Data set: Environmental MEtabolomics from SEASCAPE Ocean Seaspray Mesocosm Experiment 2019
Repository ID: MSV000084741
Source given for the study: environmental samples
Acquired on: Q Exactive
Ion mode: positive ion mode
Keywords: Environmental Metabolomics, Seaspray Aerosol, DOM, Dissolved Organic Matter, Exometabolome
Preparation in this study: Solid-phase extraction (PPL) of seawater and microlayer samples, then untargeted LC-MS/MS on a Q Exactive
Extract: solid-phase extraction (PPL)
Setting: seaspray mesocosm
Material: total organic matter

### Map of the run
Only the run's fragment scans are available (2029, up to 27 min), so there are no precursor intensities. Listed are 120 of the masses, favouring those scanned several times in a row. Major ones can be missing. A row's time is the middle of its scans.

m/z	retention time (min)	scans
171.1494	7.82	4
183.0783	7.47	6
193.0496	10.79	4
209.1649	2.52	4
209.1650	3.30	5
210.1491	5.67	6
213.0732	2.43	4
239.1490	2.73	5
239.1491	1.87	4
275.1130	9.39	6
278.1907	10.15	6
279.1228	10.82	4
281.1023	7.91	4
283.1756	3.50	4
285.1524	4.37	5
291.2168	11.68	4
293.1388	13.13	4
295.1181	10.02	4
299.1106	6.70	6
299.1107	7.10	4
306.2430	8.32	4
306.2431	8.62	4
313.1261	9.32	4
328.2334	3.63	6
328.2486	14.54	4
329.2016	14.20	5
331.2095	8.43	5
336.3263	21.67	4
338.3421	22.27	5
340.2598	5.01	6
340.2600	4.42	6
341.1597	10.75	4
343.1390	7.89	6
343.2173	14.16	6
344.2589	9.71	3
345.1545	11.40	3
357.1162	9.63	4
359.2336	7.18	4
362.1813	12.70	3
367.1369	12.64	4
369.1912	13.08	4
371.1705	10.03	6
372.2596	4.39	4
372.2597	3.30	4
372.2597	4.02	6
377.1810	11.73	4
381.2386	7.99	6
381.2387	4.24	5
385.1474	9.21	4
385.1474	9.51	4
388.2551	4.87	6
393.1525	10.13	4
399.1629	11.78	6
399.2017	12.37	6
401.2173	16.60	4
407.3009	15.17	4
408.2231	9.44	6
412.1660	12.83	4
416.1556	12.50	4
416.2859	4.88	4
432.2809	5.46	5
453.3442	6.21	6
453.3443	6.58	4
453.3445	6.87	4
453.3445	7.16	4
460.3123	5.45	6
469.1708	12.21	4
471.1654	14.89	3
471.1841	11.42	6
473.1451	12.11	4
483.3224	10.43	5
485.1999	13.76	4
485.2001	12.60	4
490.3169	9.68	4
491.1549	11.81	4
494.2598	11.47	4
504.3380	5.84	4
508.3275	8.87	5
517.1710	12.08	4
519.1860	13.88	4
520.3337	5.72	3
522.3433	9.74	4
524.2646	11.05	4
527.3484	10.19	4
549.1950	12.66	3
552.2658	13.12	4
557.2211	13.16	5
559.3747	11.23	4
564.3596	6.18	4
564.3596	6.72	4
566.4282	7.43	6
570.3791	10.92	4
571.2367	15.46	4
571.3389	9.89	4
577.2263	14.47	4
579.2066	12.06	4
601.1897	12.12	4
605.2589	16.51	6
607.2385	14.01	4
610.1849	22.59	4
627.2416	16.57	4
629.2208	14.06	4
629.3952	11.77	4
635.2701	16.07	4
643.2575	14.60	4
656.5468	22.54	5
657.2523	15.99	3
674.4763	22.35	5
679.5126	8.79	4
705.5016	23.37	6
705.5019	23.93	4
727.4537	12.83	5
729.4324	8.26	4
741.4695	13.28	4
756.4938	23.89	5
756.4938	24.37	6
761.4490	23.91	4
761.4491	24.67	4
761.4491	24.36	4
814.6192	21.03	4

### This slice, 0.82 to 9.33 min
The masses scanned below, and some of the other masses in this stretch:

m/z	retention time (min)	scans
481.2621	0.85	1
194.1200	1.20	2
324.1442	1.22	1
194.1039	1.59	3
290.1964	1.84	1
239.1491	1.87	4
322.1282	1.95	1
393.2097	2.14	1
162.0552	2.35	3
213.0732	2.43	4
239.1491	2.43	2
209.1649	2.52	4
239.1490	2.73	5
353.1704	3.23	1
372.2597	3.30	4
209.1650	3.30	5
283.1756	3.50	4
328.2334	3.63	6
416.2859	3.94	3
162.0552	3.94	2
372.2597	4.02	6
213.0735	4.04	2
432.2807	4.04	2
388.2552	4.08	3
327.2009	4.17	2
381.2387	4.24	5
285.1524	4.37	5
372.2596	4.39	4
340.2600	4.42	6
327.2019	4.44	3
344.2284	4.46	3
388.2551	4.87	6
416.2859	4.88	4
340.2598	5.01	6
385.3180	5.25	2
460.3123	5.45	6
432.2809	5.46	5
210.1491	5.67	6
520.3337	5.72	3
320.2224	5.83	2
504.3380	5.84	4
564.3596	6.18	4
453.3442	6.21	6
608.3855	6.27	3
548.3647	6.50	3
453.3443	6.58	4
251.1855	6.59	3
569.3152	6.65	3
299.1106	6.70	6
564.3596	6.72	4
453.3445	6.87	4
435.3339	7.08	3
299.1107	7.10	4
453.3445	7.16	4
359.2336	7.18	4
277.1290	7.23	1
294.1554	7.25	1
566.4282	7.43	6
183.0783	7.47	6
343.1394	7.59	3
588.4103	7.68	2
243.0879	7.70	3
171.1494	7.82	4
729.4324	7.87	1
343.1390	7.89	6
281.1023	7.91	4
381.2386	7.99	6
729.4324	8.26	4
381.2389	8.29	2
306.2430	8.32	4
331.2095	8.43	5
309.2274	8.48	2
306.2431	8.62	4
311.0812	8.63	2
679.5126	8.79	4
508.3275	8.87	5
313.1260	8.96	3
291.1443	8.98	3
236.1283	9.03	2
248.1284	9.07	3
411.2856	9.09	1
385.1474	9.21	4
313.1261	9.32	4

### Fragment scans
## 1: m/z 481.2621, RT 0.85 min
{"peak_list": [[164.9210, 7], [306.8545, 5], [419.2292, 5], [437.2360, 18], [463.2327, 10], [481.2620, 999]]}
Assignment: The ion is C20H42NaO11+. This ion alone may not settle the call.

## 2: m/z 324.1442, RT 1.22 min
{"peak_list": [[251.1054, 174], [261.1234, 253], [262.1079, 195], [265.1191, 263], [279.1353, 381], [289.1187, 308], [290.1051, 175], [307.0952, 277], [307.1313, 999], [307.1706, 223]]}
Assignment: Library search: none. Formula: undetermined.

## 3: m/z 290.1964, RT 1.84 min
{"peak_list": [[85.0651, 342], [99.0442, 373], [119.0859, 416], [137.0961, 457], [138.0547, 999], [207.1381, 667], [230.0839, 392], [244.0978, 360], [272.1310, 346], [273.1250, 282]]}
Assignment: The ion is C14H28NO5+. This scan alone may not settle the call.
Annotated peaks: m/z 85.0651 C5H9O+ | m/z 99.0442 C5H7O2+ | m/z 119.0859 C9H11+ | m/z 137.0961 C9H13O+ | m/z 138.0547 C7H8NO2+ | m/z 207.1381 C13H19O2+

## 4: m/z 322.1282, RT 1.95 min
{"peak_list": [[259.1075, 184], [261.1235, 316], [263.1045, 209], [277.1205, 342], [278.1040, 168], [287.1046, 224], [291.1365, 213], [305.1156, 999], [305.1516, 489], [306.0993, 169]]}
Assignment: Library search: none. Formula: undetermined.

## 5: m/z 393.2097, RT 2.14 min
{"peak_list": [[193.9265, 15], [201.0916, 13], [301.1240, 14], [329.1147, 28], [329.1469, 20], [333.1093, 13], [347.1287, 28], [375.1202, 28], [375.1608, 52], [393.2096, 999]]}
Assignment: The ion is C16H34NaO9+. This ion alone may not settle the call.

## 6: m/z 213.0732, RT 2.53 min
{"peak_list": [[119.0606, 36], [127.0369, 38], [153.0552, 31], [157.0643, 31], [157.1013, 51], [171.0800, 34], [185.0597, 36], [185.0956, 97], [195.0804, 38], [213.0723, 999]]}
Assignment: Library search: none. Formula: undetermined. Fragments with one fitting formula: 119.0606 C7H7N2+.

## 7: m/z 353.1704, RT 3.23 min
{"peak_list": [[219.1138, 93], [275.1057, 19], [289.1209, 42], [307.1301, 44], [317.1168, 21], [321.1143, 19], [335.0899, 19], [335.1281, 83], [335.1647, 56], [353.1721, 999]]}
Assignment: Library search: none. Formula: undetermined.

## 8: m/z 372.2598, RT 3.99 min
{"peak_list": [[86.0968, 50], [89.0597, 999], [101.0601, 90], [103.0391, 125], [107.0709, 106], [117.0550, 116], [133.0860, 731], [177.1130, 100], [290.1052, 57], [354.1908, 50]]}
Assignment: Ion C16H38NO8+, likely [M+NH4]+ of C16H34O8; structure open.
Annotated peaks: m/z 89.0597 C4H9O2+ | m/z 101.0601 C5H9O2+ | m/z 103.0391 C4H7O3+ | m/z 107.0709 C4H11O3+ | m/z 117.0550 C5H9O3+ | m/z 133.0860 C6H13O3+ | m/z 177.1130 C8H17O4+

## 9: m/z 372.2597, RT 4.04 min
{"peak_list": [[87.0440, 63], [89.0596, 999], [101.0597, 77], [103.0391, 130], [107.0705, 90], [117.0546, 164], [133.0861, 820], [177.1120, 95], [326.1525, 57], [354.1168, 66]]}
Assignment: Ion C16H38NO8+, likely [M+NH4]+ of C16H34O8; structure open.
Annotated peaks: m/z 87.0440 C4H7O2+ | m/z 89.0596 C4H9O2+ | m/z 101.0597 C5H9O2+ | m/z 103.0391 C4H7O3+ | m/z 107.0705 C4H11O3+ | m/z 117.0546 C5H9O3+ | m/z 133.0861 C6H13O3+ | m/z 177.1120 C8H17O4+

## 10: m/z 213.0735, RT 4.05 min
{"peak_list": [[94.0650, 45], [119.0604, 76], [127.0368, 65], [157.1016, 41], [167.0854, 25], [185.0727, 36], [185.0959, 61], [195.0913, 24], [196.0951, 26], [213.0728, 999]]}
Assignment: Tentative composition C8H14NaO5+. The call may need more than this one scan.

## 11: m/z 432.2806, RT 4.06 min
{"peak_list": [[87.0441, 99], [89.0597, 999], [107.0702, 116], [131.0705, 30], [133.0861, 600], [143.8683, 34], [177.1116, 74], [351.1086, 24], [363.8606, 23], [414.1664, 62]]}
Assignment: [M+NH4]+ of C18H38O10, probably Nonaethylene glycol, OCCOCCOCCOCCOCCOCCOCCOCCOCCO. Likely class: Organooxygen compounds.
Possible structures for C18H38O10 [M+NH4]+ (probability): Nonaethylene glycol, OCCOCCOCCOCCOCCOCCOCCOCCOCCO 0.85 | none of these 0.15
Annotated peaks: m/z 87.0441 C4H7O2+ | m/z 89.0597 C4H9O2+ (piece *CCOCCO) | m/z 107.0702 C4H11O3+ (piece *OCCOCCO) | m/z 133.0861 C6H13O3+ (piece *CCOCCOCCO) | m/z 177.1116 C8H17O4+ (piece *CCOCCOCCOCCO)

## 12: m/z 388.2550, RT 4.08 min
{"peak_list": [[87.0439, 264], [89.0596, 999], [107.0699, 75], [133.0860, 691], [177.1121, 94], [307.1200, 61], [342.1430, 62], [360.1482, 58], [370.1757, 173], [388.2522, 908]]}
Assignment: [M+NH4]+ of C16H34O9, probably Octaethylene glycol, OCCOCCOCCOCCOCCOCCOCCOCCO. Likely class: Organooxygen compounds.
Possible structures for C16H34O9 [M+NH4]+ (probability): Octaethylene glycol, OCCOCCOCCOCCOCCOCCOCCOCCO 0.89 | none of these 0.11
Annotated peaks: m/z 87.0439 C4H7O2+ | m/z 89.0596 C4H9O2+ (piece *CCOCCO) | m/z 107.0699 C4H11O3+ (piece *OCCOCCO) | m/z 133.0860 C6H13O3+ (piece *CCOCCOCCO) | m/z 177.1121 C8H17O4+ (piece *CCOCCOCCOCCO) | m/z 388.2522 C16H38NO9+ (precursor)

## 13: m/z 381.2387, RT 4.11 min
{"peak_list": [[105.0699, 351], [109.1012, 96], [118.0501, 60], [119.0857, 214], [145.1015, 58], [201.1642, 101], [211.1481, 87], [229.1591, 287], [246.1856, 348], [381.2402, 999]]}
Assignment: Tentative composition C20H33N2O5+. This ion alone may not settle the call.
Annotated peaks: m/z 105.0699 C8H9+ | m/z 109.1012 C8H13+ | m/z 118.0501 C4H8NO3+ | m/z 119.0857 C9H11+ | m/z 145.1015 C11H13+ | m/z 201.1642 C15H21+ | m/z 229.1591 C16H21O+ | m/z 246.1856 C16H24NO+ | m/z 381.2402 C20H33N2O5+ (precursor)

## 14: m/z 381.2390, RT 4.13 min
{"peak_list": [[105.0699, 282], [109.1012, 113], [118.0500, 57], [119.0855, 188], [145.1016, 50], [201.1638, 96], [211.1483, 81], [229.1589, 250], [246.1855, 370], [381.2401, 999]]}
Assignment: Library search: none. Tentative formulas, best first: C20H33N2O5+ 0.89. Top candidate: [M+H]+ of C20H32N2O5. Under C20H33N2O5+: fragment formulas: 246.1855 C16H24NO+, 229.1589 C16H21O+, 201.1638 C15H21+, 145.1016 C11H13+, 119.0855 C9H11+, 118.0500 C4H8NO3+, 109.1012 C8H13+, 105.0699 C8H9+.

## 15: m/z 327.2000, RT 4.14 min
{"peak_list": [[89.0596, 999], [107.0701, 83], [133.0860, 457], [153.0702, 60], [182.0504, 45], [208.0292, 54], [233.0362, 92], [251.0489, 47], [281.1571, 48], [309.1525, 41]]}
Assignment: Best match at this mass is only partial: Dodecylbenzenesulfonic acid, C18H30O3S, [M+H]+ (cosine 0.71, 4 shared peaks). Formula: undetermined. Fragments with one fitting formula: 133.0860 C6H13O3+, 107.0701 C4H11O3+, 89.0596 C4H9O2+. Often a marker: 133.0860 (polyethylene glycol unit), 89.0596 (polyethylene glycol unit); isomers are possible.

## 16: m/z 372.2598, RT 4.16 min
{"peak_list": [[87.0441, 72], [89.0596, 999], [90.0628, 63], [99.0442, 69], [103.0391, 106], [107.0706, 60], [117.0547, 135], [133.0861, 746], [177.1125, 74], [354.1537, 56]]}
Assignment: Ion C16H38NO8+, likely [M+NH4]+ of C16H34O8; structure open.
Annotated peaks: m/z 87.0441 C4H7O2+ | m/z 89.0596 C4H9O2+ | m/z 99.0442 C5H7O2+ | m/z 103.0391 C4H7O3+ | m/z 107.0706 C4H11O3+ | m/z 117.0547 C5H9O3+ | m/z 133.0861 C6H13O3+ | m/z 177.1125 C8H17O4+

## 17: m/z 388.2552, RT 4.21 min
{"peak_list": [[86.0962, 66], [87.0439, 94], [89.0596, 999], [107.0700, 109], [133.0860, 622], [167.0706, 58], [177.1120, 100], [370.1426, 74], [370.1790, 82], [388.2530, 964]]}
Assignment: [M+NH4]+ of C16H34O9, probably Octaethylene glycol, OCCOCCOCCOCCOCCOCCOCCOCCO.
Possible structures for C16H34O9 [M+NH4]+ (probability): Octaethylene glycol, OCCOCCOCCOCCOCCOCCOCCOCCO 0.90 | none of these 0.10
Annotated peaks: m/z 87.0439 C4H7O2+ | m/z 89.0596 C4H9O2+ (piece *CCOCCO) | m/z 107.0700 C4H11O3+ (piece *OCCOCCO) | m/z 133.0860 C6H13O3+ (piece *CCOCCOCCO) | m/z 167.0706 C9H11O3+ | m/z 177.1120 C8H17O4+ (piece *CCOCCOCCOCCO) | m/z 388.2530 C16H38NO9+ (precursor)

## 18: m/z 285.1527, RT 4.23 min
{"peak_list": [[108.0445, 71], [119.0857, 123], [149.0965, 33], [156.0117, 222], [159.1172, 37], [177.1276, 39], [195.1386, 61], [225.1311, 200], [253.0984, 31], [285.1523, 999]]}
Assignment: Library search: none. Formula: undetermined. Precursor loses C2H4O2 to 225.1311. Fragments with one fitting formula: 149.0965 C10H13O+, 119.0857 C9H11+.

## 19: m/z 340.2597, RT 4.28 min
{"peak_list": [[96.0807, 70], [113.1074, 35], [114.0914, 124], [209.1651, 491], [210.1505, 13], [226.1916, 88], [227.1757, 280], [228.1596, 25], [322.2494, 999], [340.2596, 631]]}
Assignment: [M+H]+ of C18H33N3O3, probably O=C1CCCCCNC(=O)CCCCCNC(=O)CCCCCN1.
Possible structures for C18H33N3O3 [M+H]+ (probability): O=C1CCCCCNC(=O)CCCCCNC(=O)CCCCCN1 0.74 | none of these 0.26
Annotated peaks: m/z 96.0807 C6H10N+ | m/z 114.0914 C6H12NO+ | m/z 209.1651 C12H21N2O+ | m/z 226.1916 C12H24N3O+ | m/z 227.1757 C12H23N2O2+ | m/z 322.2494 C18H32N3O2+ loss of H2O | m/z 340.2596 C18H34N3O3+ (precursor)

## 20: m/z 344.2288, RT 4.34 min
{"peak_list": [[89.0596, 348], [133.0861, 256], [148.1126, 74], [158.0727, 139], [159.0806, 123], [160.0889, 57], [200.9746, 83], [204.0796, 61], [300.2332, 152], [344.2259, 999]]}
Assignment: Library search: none. Formula: undetermined. Fragments with one fitting formula: 133.0861 C6H13O3+, 89.0596 C4H9O2+. Often a marker: 133.0861 (polyethylene glycol unit), 89.0596 (polyethylene glycol unit); isomers are possible.

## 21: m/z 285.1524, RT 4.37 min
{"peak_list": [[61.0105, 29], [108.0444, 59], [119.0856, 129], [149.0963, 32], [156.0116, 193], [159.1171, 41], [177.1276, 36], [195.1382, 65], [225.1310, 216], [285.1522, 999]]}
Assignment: Tentative composition C15H25O3S+. This scan alone may not settle the call.
Annotated peaks: m/z 61.0105 C2H5S+ | m/z 119.0856 C9H11+ | m/z 149.0963 C10H13O+ | m/z 159.1171 C12H15+ | m/z 177.1276 C12H17O+ | m/z 195.1382 C12H19O2+ loss of C3H6OS | m/z 225.1310 C13H21OS+ loss of C2H4O2 | m/z 285.1522 C15H25O3S+ (precursor)

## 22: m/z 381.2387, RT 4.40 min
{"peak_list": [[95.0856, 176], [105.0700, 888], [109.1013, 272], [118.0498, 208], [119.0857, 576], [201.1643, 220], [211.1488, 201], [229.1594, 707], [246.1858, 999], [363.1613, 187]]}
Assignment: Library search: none. Tentative formulas, best first: C20H33N2O5+ 0.60. Top candidate: [M+H]+ of C20H32N2O5. Under C20H33N2O5+: peaks explained: 246.1858 C16H24NO+, 229.1594 C16H21O+, 201.1643 C15H21+, 119.0857 C9H11+, 118.0498 C4H8NO3+, 109.1013 C8H13+, 105.0700 C8H9+, 95.0856 C7H11+.

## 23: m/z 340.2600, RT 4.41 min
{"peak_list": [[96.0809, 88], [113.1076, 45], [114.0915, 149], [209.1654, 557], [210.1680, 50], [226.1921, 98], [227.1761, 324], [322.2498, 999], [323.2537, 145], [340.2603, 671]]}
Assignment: [M+H]+ of C18H33N3O3, probably O=C1CCCCCNC(=O)CCCCCNC(=O)CCCCCN1. Likely class: Lactams.
Possible structures for C18H33N3O3 [M+H]+ (probability): O=C1CCCCCNC(=O)CCCCCNC(=O)CCCCCN1 0.75 | none of these 0.25
Annotated peaks: m/z 96.0809 C6H10N+ | m/z 113.1076 C6H13N2+ | m/z 114.0915 C6H12NO+ | m/z 209.1654 C12H21N2O+ | m/z 226.1921 C12H24N3O+ | m/z 227.1761 C12H23N2O2+ | m/z 322.2498 C18H32N3O2+ loss of H2O | m/z 340.2603 C18H34N3O3+ (precursor)

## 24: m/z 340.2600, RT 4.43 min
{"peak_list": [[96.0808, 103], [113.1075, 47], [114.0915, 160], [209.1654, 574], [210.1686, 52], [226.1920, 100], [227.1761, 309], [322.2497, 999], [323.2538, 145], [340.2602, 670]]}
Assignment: [M+H]+ of C18H33N3O3, probably O=C1CCCCCNC(=O)CCCCCNC(=O)CCCCCN1. Likely class: Lactams.
Possible structures for C18H33N3O3 [M+H]+ (probability): O=C1CCCCCNC(=O)CCCCCNC(=O)CCCCCN1 0.75 | none of these 0.25
Annotated peaks: m/z 96.0808 C6H10N+ | m/z 113.1075 C6H13N2+ | m/z 114.0915 C6H12NO+ | m/z 209.1654 C12H21N2O+ | m/z 226.1920 C12H24N3O+ | m/z 227.1761 C12H23N2O2+ | m/z 322.2497 C18H32N3O2+ loss of H2O | m/z 340.2602 C18H34N3O3+ (precursor)

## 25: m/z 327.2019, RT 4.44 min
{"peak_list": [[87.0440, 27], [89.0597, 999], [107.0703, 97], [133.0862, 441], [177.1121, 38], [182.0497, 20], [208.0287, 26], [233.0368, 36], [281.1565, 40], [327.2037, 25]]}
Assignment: Best structure, with high confidence: heptaethylene glycol, OCCOCCOCCOCCOCCOCCOCCO (C14H30O8, [M+H]+). Likely class: Organooxygen compounds.
Possible structures for C14H30O8 [M+H]+ (probability): heptaethylene glycol, OCCOCCOCCOCCOCCOCCOCCO 0.92 | none of these 0.08
Annotated peaks: m/z 89.0597 C4H9O2+ (piece *CCOCCO) | m/z 107.0703 C4H11O3+ (piece *OCCOCCO) | m/z 133.0862 C6H13O3+ (piece *CCOCCOCCO) | m/z 327.2037 C14H31O8+ (precursor)

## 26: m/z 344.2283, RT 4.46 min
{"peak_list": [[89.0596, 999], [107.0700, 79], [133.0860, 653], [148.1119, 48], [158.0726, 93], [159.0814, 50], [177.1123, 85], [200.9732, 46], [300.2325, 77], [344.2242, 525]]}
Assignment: Appears at about the same time as scan 25, and together they fit one molecule, C14H30O8, as [M+H]+ there and [M+NH4]+ here. From this scan alone: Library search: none. Formula: undetermined. Fragments with one fitting formula: 133.0860 C6H13O3+, 107.0700 C4H11O3+, 89.0596 C4H9O2+. Often a marker: 133.0860 (polyethylene glycol unit), 89.0596 (polyethylene glycol unit); isomers are possible.

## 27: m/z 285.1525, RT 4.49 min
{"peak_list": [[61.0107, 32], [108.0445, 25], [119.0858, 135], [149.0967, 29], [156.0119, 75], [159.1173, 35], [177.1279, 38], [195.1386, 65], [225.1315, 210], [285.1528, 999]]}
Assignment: Tentative composition C15H25O3S+.
Annotated peaks: m/z 61.0107 C2H5S+ | m/z 119.0858 C9H11+ | m/z 149.0967 C10H13O+ | m/z 159.1173 C12H15+ | m/z 177.1279 C12H17O+ | m/z 195.1386 C12H19O2+ loss of C3H6OS | m/z 225.1315 C13H21OS+ loss of C2H4O2 | m/z 285.1528 C15H25O3S+ (precursor)

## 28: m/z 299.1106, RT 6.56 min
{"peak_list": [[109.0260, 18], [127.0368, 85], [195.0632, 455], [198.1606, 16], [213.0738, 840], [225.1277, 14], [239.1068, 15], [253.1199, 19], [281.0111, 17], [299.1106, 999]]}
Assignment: [M+Na]+ of C12H20O7, probably 3R-[3R-(3R-Hydroxybutyryloxy)-butyryloxy)buteric acid, CC(O)CC(=O)OC(C)CC(=O)OC(C)CC(=O)O.
Possible structures for C12H20O7 [M+Na]+ (probability): 3R-[3R-(3R-Hydroxybutyryloxy)-butyryloxy)buteric acid, CC(O)CC(=O)OC(C)CC(=O)OC(C)CC(=O)O 0.71 | none of these 0.29
Annotated peaks: m/z 127.0368 C4H8NaO3+ | m/z 195.0632 C8H12NaO4+ | m/z 213.0738 C8H14NaO5+ loss of C4H6O2 | m/z 299.1106 C12H20NaO7+ (precursor)

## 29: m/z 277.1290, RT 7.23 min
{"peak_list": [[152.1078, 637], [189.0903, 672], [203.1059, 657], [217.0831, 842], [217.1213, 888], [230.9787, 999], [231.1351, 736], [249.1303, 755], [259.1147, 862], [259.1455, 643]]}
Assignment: Tentative composition C12H21O7+. This ion alone may not settle the call.

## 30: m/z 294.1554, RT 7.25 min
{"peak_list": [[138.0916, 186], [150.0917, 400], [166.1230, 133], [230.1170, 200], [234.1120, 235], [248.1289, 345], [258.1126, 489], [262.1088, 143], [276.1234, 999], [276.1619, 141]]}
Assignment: Tentative composition C12H24NO7+. This ion alone may not settle the call.

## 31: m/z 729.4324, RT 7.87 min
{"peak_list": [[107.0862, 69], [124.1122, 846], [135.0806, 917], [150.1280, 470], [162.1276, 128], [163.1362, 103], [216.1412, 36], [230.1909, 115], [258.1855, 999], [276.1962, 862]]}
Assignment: Tentative composition C40H61N2O10+.
Annotated peaks: m/z 107.0862 C8H11+ | m/z 124.1122 C8H14N+ | m/z 135.0806 C9H11O+ | m/z 150.1280 C10H16N+ | m/z 162.1276 C11H16N+ | m/z 163.1362 C11H17N+• | m/z 230.1909 C16H24N+ | m/z 258.1855 C17H24NO+ | m/z 276.1962 C17H26NO2+

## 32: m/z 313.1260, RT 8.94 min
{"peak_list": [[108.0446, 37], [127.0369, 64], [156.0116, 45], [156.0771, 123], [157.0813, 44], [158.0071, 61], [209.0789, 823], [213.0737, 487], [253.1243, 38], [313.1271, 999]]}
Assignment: Tentative composition C13H22NaO7+. The call may need more than this one scan.
Annotated peaks: m/z 127.0369 C4H8NaO3+ | m/z 209.0789 C9H14NaO4+ | m/z 213.0737 C8H14NaO5+ | m/z 313.1271 C13H22NaO7+ (precursor)

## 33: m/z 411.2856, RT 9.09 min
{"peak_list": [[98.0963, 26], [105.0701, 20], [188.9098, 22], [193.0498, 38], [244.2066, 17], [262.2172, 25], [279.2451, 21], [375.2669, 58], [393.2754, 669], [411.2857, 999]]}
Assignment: Ion C22H39N2O5+, likely [M+H]+ of C22H38N2O5; structure open.
Annotated peaks: m/z 193.0498 C10H9O4+ | m/z 393.2754 C22H37N2O4+ loss of H2O | m/z 411.2857 C22H39N2O5+ (precursor)

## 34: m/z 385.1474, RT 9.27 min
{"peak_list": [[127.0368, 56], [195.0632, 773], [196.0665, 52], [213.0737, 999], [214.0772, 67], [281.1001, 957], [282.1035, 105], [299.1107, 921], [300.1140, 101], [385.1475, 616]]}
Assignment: [M+Na]+ of C16H26O9, probably CC(O)CC(=O)OC(C)CC(=O)OC(C)CC(=O)OC(C)CC(=O)O. Likely class: Carboxylic acids and derivatives.
Possible structures for C16H26O9 [M+Na]+ (probability): CC(O)CC(=O)OC(C)CC(=O)OC(C)CC(=O)OC(C)CC(=O)O 0.78 | none of these 0.22
Annotated peaks: m/z 127.0368 C4H8NaO3+ | m/z 195.0632 C8H12NaO4+ | m/z 213.0737 C8H14NaO5+ | m/z 281.1001 C12H18NaO6+ | m/z 299.1107 C12H20NaO7+ loss of C4H6O2 | m/z 385.1475 C16H26NaO9+ (precursor)

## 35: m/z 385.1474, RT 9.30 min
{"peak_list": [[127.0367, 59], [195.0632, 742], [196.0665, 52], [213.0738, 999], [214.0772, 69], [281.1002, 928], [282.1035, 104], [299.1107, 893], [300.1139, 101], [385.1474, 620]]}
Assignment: [M+Na]+ of C16H26O9, probably CC(O)CC(=O)OC(C)CC(=O)OC(C)CC(=O)OC(C)CC(=O)O. Likely class: Carboxylic acids and derivatives.
Possible structures for C16H26O9 [M+Na]+ (probability): CC(O)CC(=O)OC(C)CC(=O)OC(C)CC(=O)OC(C)CC(=O)O 0.78 | none of these 0.22
Annotated peaks: m/z 127.0367 C4H8NaO3+ | m/z 195.0632 C8H12NaO4+ | m/z 213.0738 C8H14NaO5+ | m/z 281.1002 C12H18NaO6+ | m/z 299.1107 C12H20NaO7+ loss of C4H6O2 | m/z 385.1474 C16H26NaO9+ (precursor)

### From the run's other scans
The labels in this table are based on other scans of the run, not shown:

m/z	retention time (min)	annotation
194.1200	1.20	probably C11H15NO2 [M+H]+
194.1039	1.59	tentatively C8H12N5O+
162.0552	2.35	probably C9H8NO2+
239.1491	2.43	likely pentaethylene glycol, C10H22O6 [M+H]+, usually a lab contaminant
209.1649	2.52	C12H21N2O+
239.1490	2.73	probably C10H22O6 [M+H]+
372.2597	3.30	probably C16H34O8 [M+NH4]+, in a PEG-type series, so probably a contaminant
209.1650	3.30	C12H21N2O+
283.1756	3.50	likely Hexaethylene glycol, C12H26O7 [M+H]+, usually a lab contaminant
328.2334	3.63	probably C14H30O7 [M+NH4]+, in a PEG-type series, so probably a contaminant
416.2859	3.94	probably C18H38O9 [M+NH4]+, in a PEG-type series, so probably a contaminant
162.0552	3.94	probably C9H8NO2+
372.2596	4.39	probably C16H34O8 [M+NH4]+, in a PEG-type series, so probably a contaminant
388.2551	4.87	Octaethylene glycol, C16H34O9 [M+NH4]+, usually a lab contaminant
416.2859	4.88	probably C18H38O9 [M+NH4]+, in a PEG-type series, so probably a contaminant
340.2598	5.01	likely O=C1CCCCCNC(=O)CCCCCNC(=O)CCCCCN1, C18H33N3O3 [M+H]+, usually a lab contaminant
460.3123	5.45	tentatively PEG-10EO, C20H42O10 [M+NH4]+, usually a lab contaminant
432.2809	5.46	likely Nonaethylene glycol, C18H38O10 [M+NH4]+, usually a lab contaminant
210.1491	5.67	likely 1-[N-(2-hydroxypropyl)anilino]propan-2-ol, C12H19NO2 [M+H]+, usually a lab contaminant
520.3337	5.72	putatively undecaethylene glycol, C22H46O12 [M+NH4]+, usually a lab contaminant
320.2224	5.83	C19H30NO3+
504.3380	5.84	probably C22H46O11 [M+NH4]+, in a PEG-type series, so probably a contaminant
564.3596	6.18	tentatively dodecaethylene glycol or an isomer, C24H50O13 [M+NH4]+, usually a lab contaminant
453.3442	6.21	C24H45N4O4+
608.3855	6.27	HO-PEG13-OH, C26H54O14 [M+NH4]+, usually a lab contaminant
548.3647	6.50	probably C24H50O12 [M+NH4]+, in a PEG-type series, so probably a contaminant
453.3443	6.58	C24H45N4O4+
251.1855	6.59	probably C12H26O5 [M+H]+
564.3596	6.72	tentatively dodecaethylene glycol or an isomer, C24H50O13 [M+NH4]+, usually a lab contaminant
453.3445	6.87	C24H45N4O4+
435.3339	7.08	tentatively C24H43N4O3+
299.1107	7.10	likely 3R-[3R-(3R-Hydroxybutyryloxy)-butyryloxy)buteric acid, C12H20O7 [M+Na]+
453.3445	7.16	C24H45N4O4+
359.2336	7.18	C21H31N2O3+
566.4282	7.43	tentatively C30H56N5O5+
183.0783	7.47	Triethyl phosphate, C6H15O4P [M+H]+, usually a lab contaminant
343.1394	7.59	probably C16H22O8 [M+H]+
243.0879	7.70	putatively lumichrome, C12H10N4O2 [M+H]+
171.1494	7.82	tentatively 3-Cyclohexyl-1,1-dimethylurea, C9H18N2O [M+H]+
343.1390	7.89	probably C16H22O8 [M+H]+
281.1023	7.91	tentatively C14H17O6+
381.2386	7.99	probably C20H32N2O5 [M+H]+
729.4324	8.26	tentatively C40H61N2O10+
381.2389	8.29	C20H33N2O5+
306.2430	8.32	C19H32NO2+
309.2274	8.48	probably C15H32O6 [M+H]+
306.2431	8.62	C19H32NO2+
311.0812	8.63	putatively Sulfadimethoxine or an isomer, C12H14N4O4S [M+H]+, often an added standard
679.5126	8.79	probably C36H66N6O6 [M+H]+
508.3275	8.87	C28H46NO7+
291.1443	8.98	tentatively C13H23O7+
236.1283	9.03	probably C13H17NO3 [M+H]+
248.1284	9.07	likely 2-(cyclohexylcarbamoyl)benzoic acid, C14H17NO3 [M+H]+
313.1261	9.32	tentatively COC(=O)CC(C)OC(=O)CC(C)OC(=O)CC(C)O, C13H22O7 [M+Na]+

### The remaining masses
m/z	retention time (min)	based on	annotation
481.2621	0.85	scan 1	probably C20H42NaO11+
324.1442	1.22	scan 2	unknown
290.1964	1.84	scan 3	probably C14H28NO5+
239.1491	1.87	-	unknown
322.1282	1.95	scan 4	unknown
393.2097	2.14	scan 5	probably C16H34NaO9+
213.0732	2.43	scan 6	unknown
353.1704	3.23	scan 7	unknown
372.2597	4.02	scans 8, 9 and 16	probably C16H34O8 [M+NH4]+, in a PEG-type series, so probably a contaminant
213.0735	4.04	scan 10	tentatively C8H14NaO5+
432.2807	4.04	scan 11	likely Nonaethylene glycol, C18H38O10 [M+NH4]+, usually a lab contaminant
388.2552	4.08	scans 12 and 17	likely Octaethylene glycol, C16H34O9 [M+NH4]+, usually a lab contaminant
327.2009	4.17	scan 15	unknown
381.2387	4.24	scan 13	tentatively C20H33N2O5+
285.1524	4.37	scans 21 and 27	tentatively C15H25O3S+
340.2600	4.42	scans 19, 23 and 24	likely O=C1CCCCCNC(=O)CCCCCNC(=O)CCCCCN1, C18H33N3O3 [M+H]+, usually a lab contaminant
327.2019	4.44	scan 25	heptaethylene glycol, C14H30O8 [M+H]+, usually a lab contaminant
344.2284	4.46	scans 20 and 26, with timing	probably [M+NH4]+ of the molecule that gives 327.2019 (heptaethylene glycol), usually a lab contaminant
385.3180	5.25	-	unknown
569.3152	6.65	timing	probably [M+Na]+ of the molecule that gives 564.3596 (tentatively dodecaethylene glycol or an isomer), usually a lab contaminant
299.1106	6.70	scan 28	likely 3R-[3R-(3R-Hydroxybutyryloxy)-butyryloxy)buteric acid, C12H20O7 [M+Na]+
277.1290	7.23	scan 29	tentatively C12H21O7+
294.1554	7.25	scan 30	tentatively C12H24NO7+
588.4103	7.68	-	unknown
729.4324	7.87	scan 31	tentatively C40H61N2O10+
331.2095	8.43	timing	probably [M+Na]+ of the molecule that gives 309.2274 (C15H32O6)
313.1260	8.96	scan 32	tentatively C13H22NaO7+
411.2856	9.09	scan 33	probably C22H38N2O5 [M+H]+
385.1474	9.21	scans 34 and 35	likely CC(O)CC(=O)OC(C)CC(=O)OC(C)CC(=O)OC(C)CC(=O)O, C16H26O9 [M+Na]+

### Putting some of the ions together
- At 4.44 min, 2 masses probably come from one molecule, heptaethylene glycol (C14H30O8), usually a lab contaminant: 327.2019 [M+H]+ and 344.2284 [M+NH4]+.
- At 6.72 min, 2 masses probably come from one molecule, tentatively dodecaethylene glycol or an isomer (C24H50O13), usually a lab contaminant: 564.3596 [M+NH4]+ and 569.3152 [M+Na]+.
- At 8.48 min, 2 masses probably come from one molecule, C15H32O6: 309.2274 [M+H]+ and 331.2095 [M+Na]+.